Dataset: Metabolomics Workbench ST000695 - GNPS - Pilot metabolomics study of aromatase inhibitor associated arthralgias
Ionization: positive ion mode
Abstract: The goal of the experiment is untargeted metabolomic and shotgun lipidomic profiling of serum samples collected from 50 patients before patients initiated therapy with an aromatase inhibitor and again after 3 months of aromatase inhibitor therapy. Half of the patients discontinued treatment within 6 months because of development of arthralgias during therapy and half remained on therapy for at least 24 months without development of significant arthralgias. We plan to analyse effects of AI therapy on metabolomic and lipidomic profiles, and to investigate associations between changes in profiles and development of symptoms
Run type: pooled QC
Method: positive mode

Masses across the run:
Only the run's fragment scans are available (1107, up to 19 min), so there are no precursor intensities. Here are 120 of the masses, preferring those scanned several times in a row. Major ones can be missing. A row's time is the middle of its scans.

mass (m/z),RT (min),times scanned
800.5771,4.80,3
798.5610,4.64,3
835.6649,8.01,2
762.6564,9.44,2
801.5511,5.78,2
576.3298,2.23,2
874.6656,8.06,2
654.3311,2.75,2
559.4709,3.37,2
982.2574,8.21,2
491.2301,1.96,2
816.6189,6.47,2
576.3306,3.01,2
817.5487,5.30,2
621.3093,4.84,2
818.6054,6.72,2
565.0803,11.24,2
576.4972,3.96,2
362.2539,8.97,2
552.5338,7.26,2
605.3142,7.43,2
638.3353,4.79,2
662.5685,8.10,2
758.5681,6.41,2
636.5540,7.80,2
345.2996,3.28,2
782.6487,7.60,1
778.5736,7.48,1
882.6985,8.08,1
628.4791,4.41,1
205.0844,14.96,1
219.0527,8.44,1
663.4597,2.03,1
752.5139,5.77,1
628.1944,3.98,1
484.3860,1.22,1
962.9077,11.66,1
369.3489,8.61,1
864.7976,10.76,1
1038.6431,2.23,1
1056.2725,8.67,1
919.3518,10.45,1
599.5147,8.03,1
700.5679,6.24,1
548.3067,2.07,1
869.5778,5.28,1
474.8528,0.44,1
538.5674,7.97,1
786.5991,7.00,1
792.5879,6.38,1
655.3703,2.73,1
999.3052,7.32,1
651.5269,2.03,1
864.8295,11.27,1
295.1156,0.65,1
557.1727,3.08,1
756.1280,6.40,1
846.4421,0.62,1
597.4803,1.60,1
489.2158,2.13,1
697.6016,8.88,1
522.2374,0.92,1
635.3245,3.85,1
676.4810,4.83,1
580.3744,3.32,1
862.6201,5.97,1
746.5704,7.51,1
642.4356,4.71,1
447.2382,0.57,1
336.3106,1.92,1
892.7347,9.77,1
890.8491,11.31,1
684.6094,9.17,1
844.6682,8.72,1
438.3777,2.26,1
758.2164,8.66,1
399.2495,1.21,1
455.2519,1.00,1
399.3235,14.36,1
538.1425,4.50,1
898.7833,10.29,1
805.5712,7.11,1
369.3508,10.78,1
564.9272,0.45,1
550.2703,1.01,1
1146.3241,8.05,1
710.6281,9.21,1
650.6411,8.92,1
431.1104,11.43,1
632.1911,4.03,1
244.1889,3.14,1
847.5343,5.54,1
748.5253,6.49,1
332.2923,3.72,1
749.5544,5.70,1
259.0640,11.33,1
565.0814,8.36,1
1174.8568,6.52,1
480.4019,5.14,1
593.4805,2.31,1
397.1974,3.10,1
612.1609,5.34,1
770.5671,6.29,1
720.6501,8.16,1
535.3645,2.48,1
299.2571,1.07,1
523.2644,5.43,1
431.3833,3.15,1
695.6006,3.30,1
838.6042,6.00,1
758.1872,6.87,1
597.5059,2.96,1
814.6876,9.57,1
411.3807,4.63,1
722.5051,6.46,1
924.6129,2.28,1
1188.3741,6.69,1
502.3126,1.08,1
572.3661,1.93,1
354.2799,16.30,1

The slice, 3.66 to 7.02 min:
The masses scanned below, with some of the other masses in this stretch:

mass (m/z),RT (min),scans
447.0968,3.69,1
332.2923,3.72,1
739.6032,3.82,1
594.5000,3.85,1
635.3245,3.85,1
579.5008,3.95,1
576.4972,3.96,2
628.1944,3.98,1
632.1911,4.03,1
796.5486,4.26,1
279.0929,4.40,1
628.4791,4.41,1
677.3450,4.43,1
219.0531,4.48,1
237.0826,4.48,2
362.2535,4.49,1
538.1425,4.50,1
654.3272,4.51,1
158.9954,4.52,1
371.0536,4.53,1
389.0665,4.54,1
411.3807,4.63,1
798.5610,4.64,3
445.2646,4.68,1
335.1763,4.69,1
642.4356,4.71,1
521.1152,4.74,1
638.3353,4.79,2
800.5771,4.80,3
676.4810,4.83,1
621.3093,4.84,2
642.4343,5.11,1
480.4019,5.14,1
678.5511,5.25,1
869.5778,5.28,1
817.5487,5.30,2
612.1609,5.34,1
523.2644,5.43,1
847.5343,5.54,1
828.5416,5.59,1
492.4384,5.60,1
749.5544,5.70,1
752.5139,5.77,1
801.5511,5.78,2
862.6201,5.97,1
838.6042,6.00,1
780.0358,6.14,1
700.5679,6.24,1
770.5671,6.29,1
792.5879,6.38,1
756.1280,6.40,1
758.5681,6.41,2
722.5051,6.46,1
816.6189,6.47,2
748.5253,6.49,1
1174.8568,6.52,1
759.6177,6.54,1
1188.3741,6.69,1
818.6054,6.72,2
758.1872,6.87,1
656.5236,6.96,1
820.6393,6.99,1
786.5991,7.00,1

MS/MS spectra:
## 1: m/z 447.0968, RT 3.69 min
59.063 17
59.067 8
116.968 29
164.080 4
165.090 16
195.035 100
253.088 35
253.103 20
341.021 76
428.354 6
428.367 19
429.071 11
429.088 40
Likely siloxane background ion. A better scan would help confirm this. (p = 0.92)

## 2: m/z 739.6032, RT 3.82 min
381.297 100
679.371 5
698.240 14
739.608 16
Likely the lipid MG 18:0 (C21H42O4, [2M+Na]+). This ion alone may not settle the call. (p = 0.85).
Fragment ions: 381.297 C21H42NaO4+; 739.608 C42H84NaO8+ precursor

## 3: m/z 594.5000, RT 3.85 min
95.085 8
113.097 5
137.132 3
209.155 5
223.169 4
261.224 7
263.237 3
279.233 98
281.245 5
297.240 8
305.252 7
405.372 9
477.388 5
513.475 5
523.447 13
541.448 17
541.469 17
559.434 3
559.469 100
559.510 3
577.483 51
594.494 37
Precursor loses H2O + NH3 to 559.469. Fragments with one fitting formula: 95.085 C7H11+. Formula: undetermined. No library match.

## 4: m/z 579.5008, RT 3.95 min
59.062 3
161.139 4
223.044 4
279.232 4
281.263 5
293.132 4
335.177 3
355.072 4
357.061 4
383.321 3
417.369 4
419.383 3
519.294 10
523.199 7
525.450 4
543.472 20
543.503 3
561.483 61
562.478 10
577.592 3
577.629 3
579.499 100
Best ion formula, uncertain: C36H67O5+. A better scan would help confirm this.

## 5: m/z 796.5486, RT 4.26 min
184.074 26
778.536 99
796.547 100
C44H79NO9P+; most likely C44H78NO9P as [M+H]+. No structure assigned. (p = 0.76).
Fragment ions: 184.074 C5H15NO4P+; 778.536 C44H77NO8P+ (loss of H2O); 796.547 C44H79NO9P+ precursor

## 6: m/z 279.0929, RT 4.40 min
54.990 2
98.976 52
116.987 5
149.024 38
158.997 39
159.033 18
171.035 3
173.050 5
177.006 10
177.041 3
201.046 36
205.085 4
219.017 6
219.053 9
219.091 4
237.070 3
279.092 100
Ion formula C18H16OP+; adduct and structure open. Much of the strong signal is not assigned to this ion.

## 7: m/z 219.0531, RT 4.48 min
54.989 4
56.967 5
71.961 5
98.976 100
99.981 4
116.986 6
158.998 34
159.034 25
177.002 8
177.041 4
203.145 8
Likely metal adduct ion. (p = 0.60)

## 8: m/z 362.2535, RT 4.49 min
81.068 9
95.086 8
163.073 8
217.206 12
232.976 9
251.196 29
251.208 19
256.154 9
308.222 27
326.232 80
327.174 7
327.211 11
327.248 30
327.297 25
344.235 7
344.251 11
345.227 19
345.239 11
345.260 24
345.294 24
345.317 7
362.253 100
Best ion formula, uncertain: C18H36NO6+.

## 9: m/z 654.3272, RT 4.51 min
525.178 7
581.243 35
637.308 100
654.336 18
Tentatively CC(C)(C)c1ccc(OP2(=O)OCC3(CO2)COP(=O)(Oc2ccc(C(C)(C)C)cc2C(C)(C)C)OC3)c(C(C)(C)C)c1 (C33H50O8P2, [M+NH4]+). (p = 0.63).
Possible structures for C33H50O8P2 [M+NH4]+ (probability): CC(C)(C)c1ccc(OP2(=O)OCC3(CO2)COP(=O)(Oc2ccc(C(C)(C)C)cc2C(C)(C)C)OC3)c(C(C)(C)C)c1, p=63%; other, p=37%
Fragment ions: 525.178 C25H35O8P2+; 581.243 C29H43O8P2+ (loss of C4H11N); 637.308 C33H51O8P2+ (loss of NH3); 654.336 C33H54NO8P2+ precursor

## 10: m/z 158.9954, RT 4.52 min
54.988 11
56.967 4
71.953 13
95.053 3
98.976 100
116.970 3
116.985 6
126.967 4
Likely inorganic or metal-containing ion. (p = 0.80)

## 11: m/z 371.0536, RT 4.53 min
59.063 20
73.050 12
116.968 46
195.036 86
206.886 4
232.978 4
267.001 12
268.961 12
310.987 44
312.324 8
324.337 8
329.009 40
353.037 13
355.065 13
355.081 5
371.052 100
Likely siloxane background ion. A better scan would help confirm this. (p = 0.92)

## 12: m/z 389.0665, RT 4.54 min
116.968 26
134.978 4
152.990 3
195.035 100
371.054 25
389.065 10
Possibly a dimer of the ion at 195.035. Candidate ion formulas, none certain: C13H18N4O6PS+ 0.18. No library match.

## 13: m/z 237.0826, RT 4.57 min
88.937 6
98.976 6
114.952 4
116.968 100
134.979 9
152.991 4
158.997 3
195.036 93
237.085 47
Likely inorganic or metal-containing ion. (p = 0.93)

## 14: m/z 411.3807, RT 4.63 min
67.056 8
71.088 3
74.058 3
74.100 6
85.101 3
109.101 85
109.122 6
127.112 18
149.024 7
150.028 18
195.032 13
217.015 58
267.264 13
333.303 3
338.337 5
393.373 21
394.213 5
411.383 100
Best ion formula, uncertain: C26H51O3+. (p = 0.58).
Fragment ions: 109.101 C8H13+; 127.112 C8H15O+; 393.373 C26H49O2+ (loss of H2O); 411.383 C26H51O3+ precursor

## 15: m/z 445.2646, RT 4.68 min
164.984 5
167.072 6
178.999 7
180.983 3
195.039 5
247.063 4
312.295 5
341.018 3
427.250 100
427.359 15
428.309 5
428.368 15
Best ion formula, uncertain: C20H37N4O7+. This spectrum alone may not be enough to confirm it.

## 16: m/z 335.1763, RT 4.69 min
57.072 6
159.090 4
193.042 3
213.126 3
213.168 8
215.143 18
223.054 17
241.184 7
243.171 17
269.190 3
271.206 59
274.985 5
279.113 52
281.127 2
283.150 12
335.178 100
Best ion formula, uncertain: C19H28O3P+. May be an in-source fragment.

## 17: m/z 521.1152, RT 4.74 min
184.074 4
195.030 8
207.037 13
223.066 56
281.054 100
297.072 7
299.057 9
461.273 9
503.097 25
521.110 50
Likely siloxane background ion. (p = 0.95)

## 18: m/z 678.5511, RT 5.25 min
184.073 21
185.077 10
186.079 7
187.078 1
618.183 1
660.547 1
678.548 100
Candidate ion formulas, none certain: C36H77N3O6P+ 0.15. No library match.

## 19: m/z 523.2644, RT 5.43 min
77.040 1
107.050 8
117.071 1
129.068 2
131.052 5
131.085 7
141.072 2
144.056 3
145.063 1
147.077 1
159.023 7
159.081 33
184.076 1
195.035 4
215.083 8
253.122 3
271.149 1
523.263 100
Fragments with one fitting formula: 131.085 C10H11+, 107.050 C7H7O+. Formula: undetermined. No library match.

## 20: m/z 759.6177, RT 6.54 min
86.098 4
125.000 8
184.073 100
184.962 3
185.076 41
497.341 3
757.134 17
Likely the lipid SM 37:3;O2 (C42H81N2O6P, [M+NH4]+). The selected precursor is its M+1 isotope peak. (p = 0.76)

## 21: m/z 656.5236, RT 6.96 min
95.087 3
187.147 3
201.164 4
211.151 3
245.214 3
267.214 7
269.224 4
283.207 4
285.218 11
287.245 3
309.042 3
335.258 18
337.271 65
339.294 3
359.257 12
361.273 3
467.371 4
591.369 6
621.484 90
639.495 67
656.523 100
Ion formula C41H70NO5+; adduct and structure open. A better scan would help confirm this.

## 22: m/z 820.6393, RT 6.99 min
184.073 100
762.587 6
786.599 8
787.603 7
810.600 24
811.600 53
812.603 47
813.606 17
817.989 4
A weak lead: PS O-39:0, C45H90NO9P, [M+H]+.

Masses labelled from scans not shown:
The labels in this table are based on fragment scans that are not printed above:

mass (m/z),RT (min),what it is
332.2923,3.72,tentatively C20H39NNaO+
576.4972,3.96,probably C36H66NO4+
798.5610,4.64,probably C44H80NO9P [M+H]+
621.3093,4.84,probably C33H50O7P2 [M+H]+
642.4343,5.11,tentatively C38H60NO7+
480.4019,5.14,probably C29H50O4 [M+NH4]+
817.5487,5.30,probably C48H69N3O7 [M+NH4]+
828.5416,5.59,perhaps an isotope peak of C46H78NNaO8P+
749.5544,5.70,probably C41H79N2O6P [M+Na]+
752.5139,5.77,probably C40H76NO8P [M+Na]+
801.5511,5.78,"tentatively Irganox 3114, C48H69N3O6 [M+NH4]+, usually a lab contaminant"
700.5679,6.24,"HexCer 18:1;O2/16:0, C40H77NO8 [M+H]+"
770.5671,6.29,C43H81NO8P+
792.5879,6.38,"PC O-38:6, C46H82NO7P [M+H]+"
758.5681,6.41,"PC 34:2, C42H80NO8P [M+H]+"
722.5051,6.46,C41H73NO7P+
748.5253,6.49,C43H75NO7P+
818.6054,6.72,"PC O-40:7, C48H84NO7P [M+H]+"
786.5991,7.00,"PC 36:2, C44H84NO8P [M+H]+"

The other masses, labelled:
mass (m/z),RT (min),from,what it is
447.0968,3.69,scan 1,probably a siloxane background ion
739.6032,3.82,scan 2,"likely MG 18:0, C21H42O4 [2M+Na]+"
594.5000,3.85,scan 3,no label
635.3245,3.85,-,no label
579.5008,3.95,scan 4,tentatively C36H67O5+
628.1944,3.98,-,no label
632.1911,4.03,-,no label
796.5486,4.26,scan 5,probably C44H78NO9P [M+H]+
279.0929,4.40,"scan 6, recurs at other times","probably C18H16OP+ (the spectrum may be mixed) (perhaps background, or a peak's tail)"
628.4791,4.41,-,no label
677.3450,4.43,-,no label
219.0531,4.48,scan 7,probably a metal adduct ion
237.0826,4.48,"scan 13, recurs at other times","probably an inorganic or metal-containing ion (perhaps background, or a peak's tail)"
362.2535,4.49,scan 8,tentatively C18H36NO6+
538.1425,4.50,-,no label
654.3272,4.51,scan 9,"tentatively CC(C)(C)c1ccc(OP2(=O)OCC3(CO2)COP(=O)(Oc2ccc(C(C)(C)C)cc2C(C)(C)C)OC3)c(C(C)(C)C)c1, C33H50O8P2 [M+NH4]+, usually a lab contaminant"
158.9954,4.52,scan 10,probably an inorganic or metal-containing ion
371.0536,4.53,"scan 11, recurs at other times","probably a siloxane background ion (perhaps background, or a peak's tail)"
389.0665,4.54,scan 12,no label
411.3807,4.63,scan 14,tentatively C26H51O3+
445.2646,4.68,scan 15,tentatively C20H37N4O7+
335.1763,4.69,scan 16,tentatively C19H28O3P+
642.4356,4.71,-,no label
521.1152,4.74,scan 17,probably a siloxane background ion
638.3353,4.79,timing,probably [M+NH4]+ of the molecule that gives 621.3093 (C33H50O7P2)
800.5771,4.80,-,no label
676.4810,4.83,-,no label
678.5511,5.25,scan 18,no label
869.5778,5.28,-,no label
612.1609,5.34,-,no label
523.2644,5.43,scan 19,no label
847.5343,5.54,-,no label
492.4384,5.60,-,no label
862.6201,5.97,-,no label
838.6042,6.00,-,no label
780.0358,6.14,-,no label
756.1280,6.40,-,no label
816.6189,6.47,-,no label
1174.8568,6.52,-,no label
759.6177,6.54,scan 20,perhaps an isotope peak of C42H85N3O6P+
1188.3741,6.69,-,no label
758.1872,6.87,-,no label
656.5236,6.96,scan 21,probably C41H70NO5+
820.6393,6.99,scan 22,"tentatively PS O-39:0, C45H90NO9P [M+H]+"

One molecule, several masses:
- At 4.84 min, 2 masses probably come from one molecule, C33H50O7P2: 621.3093 [M+H]+ and 638.3353 [M+NH4]+.